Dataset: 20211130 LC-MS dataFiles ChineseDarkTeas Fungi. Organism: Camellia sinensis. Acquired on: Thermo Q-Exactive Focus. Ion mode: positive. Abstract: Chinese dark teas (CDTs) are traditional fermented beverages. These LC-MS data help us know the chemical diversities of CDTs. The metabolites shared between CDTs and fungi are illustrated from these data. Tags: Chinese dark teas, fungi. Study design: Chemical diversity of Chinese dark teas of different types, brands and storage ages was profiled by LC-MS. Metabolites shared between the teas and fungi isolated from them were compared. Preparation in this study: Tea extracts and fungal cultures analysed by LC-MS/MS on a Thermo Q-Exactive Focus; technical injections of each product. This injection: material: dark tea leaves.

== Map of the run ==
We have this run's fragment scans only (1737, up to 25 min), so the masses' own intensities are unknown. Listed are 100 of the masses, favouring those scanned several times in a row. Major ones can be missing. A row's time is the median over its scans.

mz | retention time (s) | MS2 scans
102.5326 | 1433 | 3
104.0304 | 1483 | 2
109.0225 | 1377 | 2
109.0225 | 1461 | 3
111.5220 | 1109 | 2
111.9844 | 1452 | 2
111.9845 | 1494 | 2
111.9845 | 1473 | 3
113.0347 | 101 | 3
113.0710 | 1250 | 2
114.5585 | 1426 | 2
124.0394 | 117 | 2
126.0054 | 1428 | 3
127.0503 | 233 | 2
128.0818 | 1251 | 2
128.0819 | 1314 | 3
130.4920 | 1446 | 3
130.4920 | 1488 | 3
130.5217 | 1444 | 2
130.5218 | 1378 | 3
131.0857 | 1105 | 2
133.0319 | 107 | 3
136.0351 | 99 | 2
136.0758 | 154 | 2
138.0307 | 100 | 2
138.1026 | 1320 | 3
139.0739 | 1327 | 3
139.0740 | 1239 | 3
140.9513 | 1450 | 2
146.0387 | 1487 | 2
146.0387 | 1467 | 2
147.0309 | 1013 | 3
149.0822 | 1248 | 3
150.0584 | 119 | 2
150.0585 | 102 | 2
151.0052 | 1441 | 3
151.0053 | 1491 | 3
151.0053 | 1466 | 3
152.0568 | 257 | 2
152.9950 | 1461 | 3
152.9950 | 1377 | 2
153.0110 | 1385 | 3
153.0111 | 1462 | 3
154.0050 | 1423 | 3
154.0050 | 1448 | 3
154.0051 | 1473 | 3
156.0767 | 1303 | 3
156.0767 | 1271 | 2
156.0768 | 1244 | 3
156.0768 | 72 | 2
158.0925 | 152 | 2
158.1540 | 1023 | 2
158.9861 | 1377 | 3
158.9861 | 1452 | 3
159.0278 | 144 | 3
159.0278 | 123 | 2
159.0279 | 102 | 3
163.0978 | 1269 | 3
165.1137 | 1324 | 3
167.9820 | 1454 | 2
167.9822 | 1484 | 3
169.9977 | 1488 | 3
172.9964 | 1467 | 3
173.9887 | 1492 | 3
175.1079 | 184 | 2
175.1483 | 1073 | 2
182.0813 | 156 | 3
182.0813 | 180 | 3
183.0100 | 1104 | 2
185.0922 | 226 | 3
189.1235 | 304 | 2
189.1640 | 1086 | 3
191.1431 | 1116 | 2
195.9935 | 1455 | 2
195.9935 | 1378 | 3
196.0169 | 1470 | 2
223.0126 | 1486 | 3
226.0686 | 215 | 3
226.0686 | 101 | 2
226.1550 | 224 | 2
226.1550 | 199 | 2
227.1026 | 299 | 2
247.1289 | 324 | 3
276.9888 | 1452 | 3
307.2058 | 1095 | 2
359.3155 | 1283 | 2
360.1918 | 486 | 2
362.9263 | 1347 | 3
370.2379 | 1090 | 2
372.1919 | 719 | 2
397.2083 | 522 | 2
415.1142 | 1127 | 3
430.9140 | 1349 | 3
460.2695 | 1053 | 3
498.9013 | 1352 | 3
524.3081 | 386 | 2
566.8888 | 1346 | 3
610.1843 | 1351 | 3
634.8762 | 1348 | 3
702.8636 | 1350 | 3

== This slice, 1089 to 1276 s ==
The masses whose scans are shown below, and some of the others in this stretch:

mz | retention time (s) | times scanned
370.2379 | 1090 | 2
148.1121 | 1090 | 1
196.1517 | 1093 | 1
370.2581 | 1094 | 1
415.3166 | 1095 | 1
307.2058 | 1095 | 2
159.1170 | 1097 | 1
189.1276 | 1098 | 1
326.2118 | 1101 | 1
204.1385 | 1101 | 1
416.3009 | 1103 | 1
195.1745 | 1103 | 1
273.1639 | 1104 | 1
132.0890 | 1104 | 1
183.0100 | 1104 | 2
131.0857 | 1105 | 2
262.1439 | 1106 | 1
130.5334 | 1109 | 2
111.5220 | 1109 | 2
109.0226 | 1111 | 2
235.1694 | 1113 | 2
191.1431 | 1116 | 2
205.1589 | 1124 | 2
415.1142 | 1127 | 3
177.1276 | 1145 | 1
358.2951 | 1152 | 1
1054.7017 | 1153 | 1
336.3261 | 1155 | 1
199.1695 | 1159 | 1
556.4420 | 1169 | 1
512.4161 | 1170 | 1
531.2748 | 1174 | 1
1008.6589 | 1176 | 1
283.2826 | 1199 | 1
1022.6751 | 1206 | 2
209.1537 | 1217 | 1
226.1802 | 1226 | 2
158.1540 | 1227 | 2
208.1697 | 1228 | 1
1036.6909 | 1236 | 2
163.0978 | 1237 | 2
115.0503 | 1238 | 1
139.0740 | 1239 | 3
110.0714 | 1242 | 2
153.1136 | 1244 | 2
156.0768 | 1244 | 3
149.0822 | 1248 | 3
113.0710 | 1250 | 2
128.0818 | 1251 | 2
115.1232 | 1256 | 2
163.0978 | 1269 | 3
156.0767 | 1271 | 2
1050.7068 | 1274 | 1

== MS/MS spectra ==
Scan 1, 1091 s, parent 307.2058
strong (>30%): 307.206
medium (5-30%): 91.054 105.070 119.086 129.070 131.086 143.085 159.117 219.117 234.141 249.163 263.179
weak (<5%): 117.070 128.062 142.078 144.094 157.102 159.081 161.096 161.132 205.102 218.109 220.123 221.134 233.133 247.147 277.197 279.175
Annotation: Ion formula C22H27O+; adduct and structure open.
Annotated peaks:
- 307.206 C22H27O+ precursor
- 279.175 C20H23O+
- 263.179 C20H23+
- 249.163 C19H21+
- 234.141 C18H18+•
- 233.133 C18H17+
- 219.117 C17H15+
- 205.102 C16H13+
- 161.132 C12H17+
- 161.096 C11H13O+
- 159.117 C12H15+
- 159.081 C11H11O+
- 157.102 C12H13+
- 144.094 C11H12+•
- 143.085 C11H11+
- 131.086 C10H11+
- 129.070 C10H9+
- 128.062 C10H8+•
- 119.086 C9H11+
- 117.070 C9H9+
- 105.070 C8H9+
- 91.054 C7H7+

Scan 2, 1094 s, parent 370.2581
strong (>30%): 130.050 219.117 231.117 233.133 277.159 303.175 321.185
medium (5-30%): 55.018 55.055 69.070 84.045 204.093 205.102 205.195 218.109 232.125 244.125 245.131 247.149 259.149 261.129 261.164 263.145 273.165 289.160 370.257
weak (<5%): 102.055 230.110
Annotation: Fragments with one fitting formula: 130.050 C5H8NO3+, 84.045 C4H6NO+, 69.070 C5H9+, 55.055 C4H7+.

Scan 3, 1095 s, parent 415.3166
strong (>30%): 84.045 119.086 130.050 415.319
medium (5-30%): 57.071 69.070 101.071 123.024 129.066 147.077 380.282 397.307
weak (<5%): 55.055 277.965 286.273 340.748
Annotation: C22H43N2O5+; most likely C22H42N2O5 as [M+H]+. No structure assigned. Likely class: Carboxylic acids and derivatives.
Structure candidates for C22H42N2O5 [M+H]+, most likely first:
- 0.14 CCCCCCCCCCCCCCC(O)CC(=O)NC(CCC(N)=O)C(=O)O (in silico)
- 0.86 other
Annotated peaks:
- 415.319 C22H43N2O5+ precursor
- 397.307 C22H41N2O4+
- 147.077 C5H11N2O3+
- 130.050 C5H8NO3+
- 129.066 C5H9N2O2+
- 119.086 C9H11+
- 101.071 C4H9N2O+
- 84.045 C4H6NO+
- 69.070 C5H9+
- 57.071 C4H9+
- 55.055 C4H7+

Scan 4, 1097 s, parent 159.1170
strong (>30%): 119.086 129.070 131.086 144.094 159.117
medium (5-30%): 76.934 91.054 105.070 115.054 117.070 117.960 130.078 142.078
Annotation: Ion formula C12H15+; adduct and structure open.
Annotated peaks:
- 159.117 C12H15+ precursor
- 144.094 C11H12+•
- 131.086 C10H11+
- 130.078 C10H10+•
- 129.070 C10H9+
- 119.086 C9H11+
- 117.070 C9H9+
- 115.054 C9H7+
- 105.070 C8H9+
- 91.054 C7H7+

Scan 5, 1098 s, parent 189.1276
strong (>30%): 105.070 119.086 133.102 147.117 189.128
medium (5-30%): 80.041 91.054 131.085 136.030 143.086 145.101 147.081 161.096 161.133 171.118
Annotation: Ion formula C13H17O+; adduct and structure open.
Annotated peaks:
- 189.128 C13H17O+ precursor
- 171.118 C13H15+
- 161.133 C12H17+
- 161.096 C11H13O+
- 147.117 C11H15+
- 147.081 C10H11O+
- 145.101 C11H13+
- 143.086 C11H11+
- 133.102 C10H13+
- 131.085 C10H11+
- 119.086 C9H11+
- 105.070 C8H9+
- 91.054 C7H7+

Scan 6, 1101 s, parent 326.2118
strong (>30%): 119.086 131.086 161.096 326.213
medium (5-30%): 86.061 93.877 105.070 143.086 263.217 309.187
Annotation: Ion formula C21H28NO2+; adduct and structure open.
Annotated peaks:
- 326.213 C21H28NO2+ precursor
- 161.096 C11H13O+
- 143.086 C11H11+
- 131.086 C10H11+
- 119.086 C9H11+
- 105.070 C8H9+
- 86.061 C4H8NO+

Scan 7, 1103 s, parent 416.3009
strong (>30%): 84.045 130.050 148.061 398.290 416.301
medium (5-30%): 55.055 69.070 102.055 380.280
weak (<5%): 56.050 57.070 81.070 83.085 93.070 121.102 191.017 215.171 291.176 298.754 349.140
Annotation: C22H42NO6+; most likely C22H41NO6 as [M+H]+. No structure assigned. Likely class: Carboxylic acids and derivatives.
Structure candidates for C22H41NO6 [M+H]+, most likely first:
- 0.19 CCCCCCCCCCCCCCC(O)CC(=O)NC(CCC(=O)O)C(=O)O (in silico)
- 0.81 other
Annotated peaks:
- 416.301 C22H42NO6+ precursor
- 398.290 C22H40NO5+
- 380.280 C22H38NO4+
- 148.061 C5H10NO4+
- 130.050 C5H8NO3+
- 102.055 C4H8NO2+
- 84.045 C4H6NO+
- 69.070 C5H9+
- 56.050 C3H6N+
- 55.055 C4H7+

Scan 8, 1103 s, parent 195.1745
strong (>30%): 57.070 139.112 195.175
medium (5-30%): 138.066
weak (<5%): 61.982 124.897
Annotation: Ion formula C13H23O+; adduct and structure open.
Annotated peaks:
- 195.175 C13H23O+ precursor
- 139.112 C9H15O+
- 57.070 C4H9+

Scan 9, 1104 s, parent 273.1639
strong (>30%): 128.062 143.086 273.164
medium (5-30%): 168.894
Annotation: Ion formula C21H21+; adduct and structure open.
Annotated peaks:
- 273.164 C21H21+ precursor
- 143.086 C11H11+
- 128.062 C10H8+•

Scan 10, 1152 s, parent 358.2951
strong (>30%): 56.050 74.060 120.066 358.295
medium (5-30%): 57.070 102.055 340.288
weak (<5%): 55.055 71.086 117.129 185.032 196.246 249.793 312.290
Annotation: C20H39NO4, seen as [M+H]+. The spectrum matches Thr-C16:0, CCCCCCCCCCCCCCCC(=O)NC(C(=O)O)C(C)O (MSI level 2). Alternative with the same formula: CCCCCCCCCCCCCCCC(=O)NC(CCO)C(=O)O.
Annotated peaks:
- 358.295 C20H40NO4+ precursor
- 120.066 C4H10NO3+
- 102.055 C4H8NO2+
- 74.060 C3H8NO+
- 71.086 C5H11+
- 57.070 C4H9+
- 56.050 C3H6N+

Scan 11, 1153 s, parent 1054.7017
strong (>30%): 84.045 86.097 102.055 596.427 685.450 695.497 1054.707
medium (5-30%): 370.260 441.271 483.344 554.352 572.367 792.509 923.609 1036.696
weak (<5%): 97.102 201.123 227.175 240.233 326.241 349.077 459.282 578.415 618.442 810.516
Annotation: C53H96N7O14+; most likely C53H95N7O14 as [M+H]+. No structure assigned.
Structure candidates for C53H95N7O14 [M+H]+, most likely first:
- 0.08 Gageostatin B, CCC(C)CC(C)CCCCCC(O)CC(=O)NC(CCC(=O)O)C(=O)NC(CC(C)C)C(=O)NC(CC(C)C)C(=O)NC(C(=O)NC(CC(=O)O)C(=O)NC(CC(C)C)C(=O)NC(CC(C)C)C(=O)O)C(C)C
- 0.07 CCC(C)CCCCCCCCC(O)CC(=O)NC(CCC(=O)O)C(=O)NC(CC(C)C)C(=O)NC(CC(C)C)C(=O)NC(C(=O)NC(CC(=O)O)C(=O)NC(CC(C)C)C(=O)NC(CC(C)C)C(=O)O)C(C)C
- 0.85 other
Annotated peaks:
- 1054.707 C53H96N7O14+ precursor
- 792.509 C36H70N7O12+
- 596.427 C32H58N3O7+
- 102.055 C4H8NO2+
- 86.097 C5H12N+
- 84.045 C4H6NO+

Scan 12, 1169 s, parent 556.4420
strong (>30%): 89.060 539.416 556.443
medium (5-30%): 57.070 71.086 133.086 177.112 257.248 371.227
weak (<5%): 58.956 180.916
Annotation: Tentatively Octaethylene glycol monododecyl ether, CCCCCCCCCCCCOCCOCCOCCOCCOCCOCCOCCOCCO or a related isomer (C28H58O9, [M+NH4]+). Likely class: Organooxygen compounds.
Annotated peaks:
- 556.443 C28H62NO9+ precursor
- 539.416 C28H59O9+
- 371.227 C16H35O9+
- 257.248 C16H33O2+
- 177.112 C8H17O4+
- 133.086 C6H13O3+
- 89.060 C4H9O2+
- 71.086 C5H11+
- 57.070 C4H9+

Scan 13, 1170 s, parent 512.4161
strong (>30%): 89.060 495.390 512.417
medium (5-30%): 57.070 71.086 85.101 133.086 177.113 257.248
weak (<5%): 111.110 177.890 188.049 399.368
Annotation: Tentatively Dodecylheptaglycol, CCCCCCCCCCCCOCCOCCOCCOCCOCCOCCOCCO or a related isomer (C26H54O8, [M+NH4]+). Likely class: Organooxygen compounds.
Annotated peaks:
- 512.417 C26H58NO8+ precursor
- 495.390 C26H55O8+
- 257.248 C16H33O2+
- 177.113 C8H17O4+
- 133.086 C6H13O3+
- 89.060 C4H9O2+
- 85.101 C6H13+
- 71.086 C5H11+
- 57.070 C4H9+

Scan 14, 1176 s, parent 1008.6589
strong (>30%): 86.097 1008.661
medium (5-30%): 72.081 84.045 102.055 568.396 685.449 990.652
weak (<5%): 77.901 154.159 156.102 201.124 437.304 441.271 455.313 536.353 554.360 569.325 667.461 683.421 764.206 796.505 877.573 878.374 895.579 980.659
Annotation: C51H90N7O13+; most likely C51H89N7O13 as [M+H]+. No structure assigned. Likely class: Peptidomimetics.
Structure candidates for C51H89N7O13 [M+H]+, most likely first:
- 0.09 Surfactin A, CC(C)CCCCCCCC1CC(=O)NC(CCC(=O)O)C(=O)NC(CC(C)C)C(=O)NC(CC(C)C)C(=O)NC(C(C)C)C(=O)NC(CC(=O)O)C(=O)NC(CC(C)C)C(=O)NC(CC(C)C)C(=O)O1
- 0.05 CCC(C)C1NC(=O)C(CC(C)C)NC(=O)C(CC(=O)O)NC(=O)C(C(C)C)NC(=O)C(CC(C)C)NC(=O)C(CC(C)C)NC(=O)C(CCC(=O)O)NC(=O)CC(CCCCCCCC(C)C)OC1=O
- 0.04 CCC(C)CCCCCCC1CC(=O)NC(CCC(=O)O)C(=O)NC(CC(C)C)C(=O)NC(CC(C)C)C(=O)NC(C(C)C)C(=O)NC(CC(=O)O)C(=O)NC(CC(C)C)C(=O)NC(CC(C)C)C(=O)O1
- 0.82 other
Annotated peaks:
- 1008.661 C51H90N7O13+ precursor
- 990.652 C51H88N7O12+
- 683.421 C29H59N6O12+
- 667.461 C30H63N6O10+
- 568.396 C30H54N3O7+
- 201.124 C9H17N2O3+
- 156.102 C8H14NO2+
- 154.159 C10H20N+
- 102.055 C4H8NO2+
- 86.097 C5H12N+
- 84.045 C4H6NO+
- 72.081 C4H10N+

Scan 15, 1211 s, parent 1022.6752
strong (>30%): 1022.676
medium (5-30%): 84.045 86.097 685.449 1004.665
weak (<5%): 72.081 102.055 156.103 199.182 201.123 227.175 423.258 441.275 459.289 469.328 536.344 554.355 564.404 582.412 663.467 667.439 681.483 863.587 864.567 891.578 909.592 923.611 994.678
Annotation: [M+H]+ of C52H91N7O13. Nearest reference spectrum Surfactin B, CC(C)CCCCCCCCC1CC(=O)NC(CCC(=O)O)C(=O)NC(CC(C)C)C(=O)NC(CC(C)C)C(=O)NC(C(C)C)C(=O)NC(CC(=O)O)C(=O)NC(CC(C)C)C(=O)NC(CC(C)C)C(=O)O1; the fit is partial, so an isomer is as likely. Chain isomers are possible. (Organic acids and derivatives > Peptidomimetics).
Annotated peaks:
- 1022.676 C52H92N7O13+ precursor
- 1004.665 C52H90N7O12+
- 909.592 C46H81N6O12+
- 663.467 C31H63N6O9+
- 582.412 C31H56N3O7+
- 564.404 C32H50N7O2+
- 469.328 C25H45N2O6+
- 441.275 C26H37N2O4+
- 227.175 C12H23N2O2+
- 86.097 C5H12N+

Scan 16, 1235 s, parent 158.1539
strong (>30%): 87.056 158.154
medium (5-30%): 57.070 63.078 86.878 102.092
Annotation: C9H20NO+; most likely C9H19NO as [M+H]+. No structure assigned.

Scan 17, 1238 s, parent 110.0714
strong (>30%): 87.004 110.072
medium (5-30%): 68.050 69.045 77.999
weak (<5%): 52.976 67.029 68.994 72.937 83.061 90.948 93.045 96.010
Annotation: Ion formula probably C5H8N3+.

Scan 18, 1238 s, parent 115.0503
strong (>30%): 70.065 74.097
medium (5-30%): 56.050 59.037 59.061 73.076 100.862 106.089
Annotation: Ion formula C4H7N2O2+; adduct and structure open.

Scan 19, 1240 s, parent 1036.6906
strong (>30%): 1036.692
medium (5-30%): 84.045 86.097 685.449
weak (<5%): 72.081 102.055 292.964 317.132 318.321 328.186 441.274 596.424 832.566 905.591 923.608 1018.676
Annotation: C53H94N7O13+; most likely C53H93N7O13 as [M+H]+. No structure assigned. Likely class: Peptidomimetics.
Structure candidates for C53H93N7O13 [M+H]+, most likely first:
- 0.15 Surfactin C, CC(C)CCCCCCCCCC1CC(O)=NC(CCC(=O)O)C(O)=NC(CC(C)C)C(O)=NC(CC(C)C)C(O)=NC(C(C)C)C(O)=NC(CC(=O)O)C(O)=NC(CC(C)C)C(O)=NC(CC(C)C)C(=O)O1
- 0.13 CC(C)CCCCCCCCCCC1OC(=O)C(CC(C)C)NC(=O)C(CC(C)C)NC(=O)C(CC(=O)O)NC(=O)C(C(C)C)NC(=O)C(CC(C)C)NC(=O)C(CC(C)C)NC(=O)C(CCC(=O)O)NC1=O
- 0.04 Pumilacidin B, CC(C)CCCCCCCCCC1CC(=O)NC(CCC(=O)O)C(=O)NC(CC(C)C)C(=O)NC(CC(C)C)C(=O)NC(CC(C)C)C(=O)NC(CC(=O)O)C(=O)NC(CC(C)C)C(=O)NC(C(C)C)C(=O)O1
- 0.04 CCCCCCCCCCCCC1CC(=O)NC(CCC(=O)O)C(=O)NC(CC(C)C)C(=O)NC(CC(C)C)C(=O)NC(C(C)C)C(=O)NC(CC(=O)O)C(=O)NC(CC(C)C)C(=O)NC(CC(C)C)C(=O)O1
- 0.03 CCC(C)CCCCCCCCC1CC(O)=NC(CCC(=O)O)C(O)=NC(CC(C)C)C(O)=NC(CC(C)C)C(O)=NC(C(C)C)C(O)=NC(CC(=O)O)C(O)=NC(CC(C)C)C(O)=NC(CC(C)C)C(=O)O1
- 0.61 other
Annotated peaks:
- 1036.692 C53H94N7O13+ precursor
- 923.608 C47H83N6O12+
- 832.566 C41H78N5O12+
- 596.424 C27H58N5O9+
- 102.055 C4H8NO2+
- 86.097 C5H12N+
- 84.045 C4H6NO+
- 72.081 C4H10N+

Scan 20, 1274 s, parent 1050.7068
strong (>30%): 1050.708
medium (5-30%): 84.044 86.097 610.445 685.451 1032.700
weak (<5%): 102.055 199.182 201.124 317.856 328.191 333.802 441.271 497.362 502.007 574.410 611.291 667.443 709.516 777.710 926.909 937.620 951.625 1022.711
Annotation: Surfactin D, CC(C)CCCCCCCCCCC1CC(=O)NC(CCC(=O)O)C(=O)NC(CC(C)C)C(=O)NC(CC(C)C)C(=O)NC(C(C)C)C(=O)NC(CC(=O)O)C(=O)NC(CC(C)C)C(=O)NC(CC(C)C)C(=O)O1 or a close isomer (C54H95N7O13, [M+H]+). Likely class: Peptidomimetics.
Structure candidates for C54H95N7O13 [M+H]+, most likely first:
- 0.12 Surfactin D, CC(C)CCCCCCCCCCC1CC(=O)NC(CCC(=O)O)C(=O)NC(CC(C)C)C(=O)NC(CC(C)C)C(=O)NC(C(C)C)C(=O)NC(CC(=O)O)C(=O)NC(CC(C)C)C(=O)NC(CC(C)C)C(=O)O1
- 0.04 CCCCCCCCCCCCCC1CC(=O)NC(CCC(=O)O)C(=O)NC(CC(C)C)C(=O)NC(CC(C)C)C(=O)NC(C(C)C)C(=O)NC(CC(=O)O)C(=O)NC(CC(C)C)C(=O)NC(CC(C)C)C(=O)O1 (in silico)
- 0.03 CCC(C)C1NC(=O)C(CC(C)C)NC(=O)C(CC(=O)O)NC(=O)C(C(C)C)NC(=O)C(CC(C)C)NC(=O)C(CC(C)C)NC(=O)C(CCC(=O)O)NC(=O)CC(CCCCCCCCCCC(C)C)OC1=O (in silico)
- 0.81 other
Annotated peaks:
- 1050.708 C54H96N7O13+ precursor
- 1032.700 C54H94N7O12+
- 1022.711 C53H96N7O12+
- 951.625 C50H87N4O13+
- 709.516 C43H69N2O6+
- 611.291 C23H43N6O13+
- 201.124 C9H17N2O3+
- 102.055 C4H8NO2+
- 86.097 C5H12N+
- 84.044 C4H6NO+

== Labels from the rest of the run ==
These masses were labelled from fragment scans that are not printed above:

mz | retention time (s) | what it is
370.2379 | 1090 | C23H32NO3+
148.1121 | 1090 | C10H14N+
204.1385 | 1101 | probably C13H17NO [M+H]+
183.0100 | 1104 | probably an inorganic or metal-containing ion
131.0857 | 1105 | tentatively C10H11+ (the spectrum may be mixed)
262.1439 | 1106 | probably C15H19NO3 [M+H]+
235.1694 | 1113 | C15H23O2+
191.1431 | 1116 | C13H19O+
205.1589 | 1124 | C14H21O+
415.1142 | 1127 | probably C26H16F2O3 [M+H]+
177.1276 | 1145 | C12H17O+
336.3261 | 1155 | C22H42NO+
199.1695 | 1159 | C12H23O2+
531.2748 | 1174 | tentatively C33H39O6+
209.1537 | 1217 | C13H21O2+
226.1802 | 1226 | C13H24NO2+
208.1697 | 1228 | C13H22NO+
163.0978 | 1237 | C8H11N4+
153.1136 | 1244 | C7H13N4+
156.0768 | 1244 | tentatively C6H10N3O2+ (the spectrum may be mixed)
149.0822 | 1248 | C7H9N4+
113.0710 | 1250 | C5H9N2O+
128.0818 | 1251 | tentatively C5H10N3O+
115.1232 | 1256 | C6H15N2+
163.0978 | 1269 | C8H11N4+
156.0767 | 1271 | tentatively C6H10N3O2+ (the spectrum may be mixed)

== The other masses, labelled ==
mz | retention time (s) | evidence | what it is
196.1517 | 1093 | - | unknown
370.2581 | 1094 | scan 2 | unknown
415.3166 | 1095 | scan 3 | probably C22H42N2O5 [M+H]+
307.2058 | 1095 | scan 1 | C22H27O+
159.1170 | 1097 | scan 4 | C12H15+
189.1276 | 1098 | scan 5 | C13H17O+
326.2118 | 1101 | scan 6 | C21H28NO2+
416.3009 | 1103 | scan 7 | probably C22H41NO6 [M+H]+
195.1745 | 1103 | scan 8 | C13H23O+
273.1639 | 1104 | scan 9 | C21H21+
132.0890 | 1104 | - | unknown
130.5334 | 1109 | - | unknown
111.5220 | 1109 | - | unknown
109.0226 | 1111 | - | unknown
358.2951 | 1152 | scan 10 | putatively Thr-C16:0 or an isomer, C20H39NO4 [M+H]+
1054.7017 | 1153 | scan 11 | probably C53H95N7O14 [M+H]+
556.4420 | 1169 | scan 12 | tentatively Octaethylene glycol monododecyl ether or an isomer, C28H58O9 [M+NH4]+, usually a lab contaminant
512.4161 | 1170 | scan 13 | tentatively Dodecylheptaglycol or an isomer, C26H54O8 [M+NH4]+, usually a lab contaminant
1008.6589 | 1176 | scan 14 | probably C51H89N7O13 [M+H]+
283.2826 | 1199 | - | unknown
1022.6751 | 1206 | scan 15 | tentatively Surfactin B or an isomer, C52H91N7O13 [M+H]+
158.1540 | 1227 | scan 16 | probably C9H19NO [M+H]+
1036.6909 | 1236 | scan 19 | probably C53H93N7O13 [M+H]+
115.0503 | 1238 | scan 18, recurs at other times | probably C4H7N2O2+ (perhaps background, or a peak's tail)
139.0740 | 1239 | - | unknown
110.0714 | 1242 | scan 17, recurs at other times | tentatively C5H8N3+ (perhaps background, or a peak's tail)
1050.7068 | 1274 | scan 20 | Surfactin D or an isomer, C54H95N7O13 [M+H]+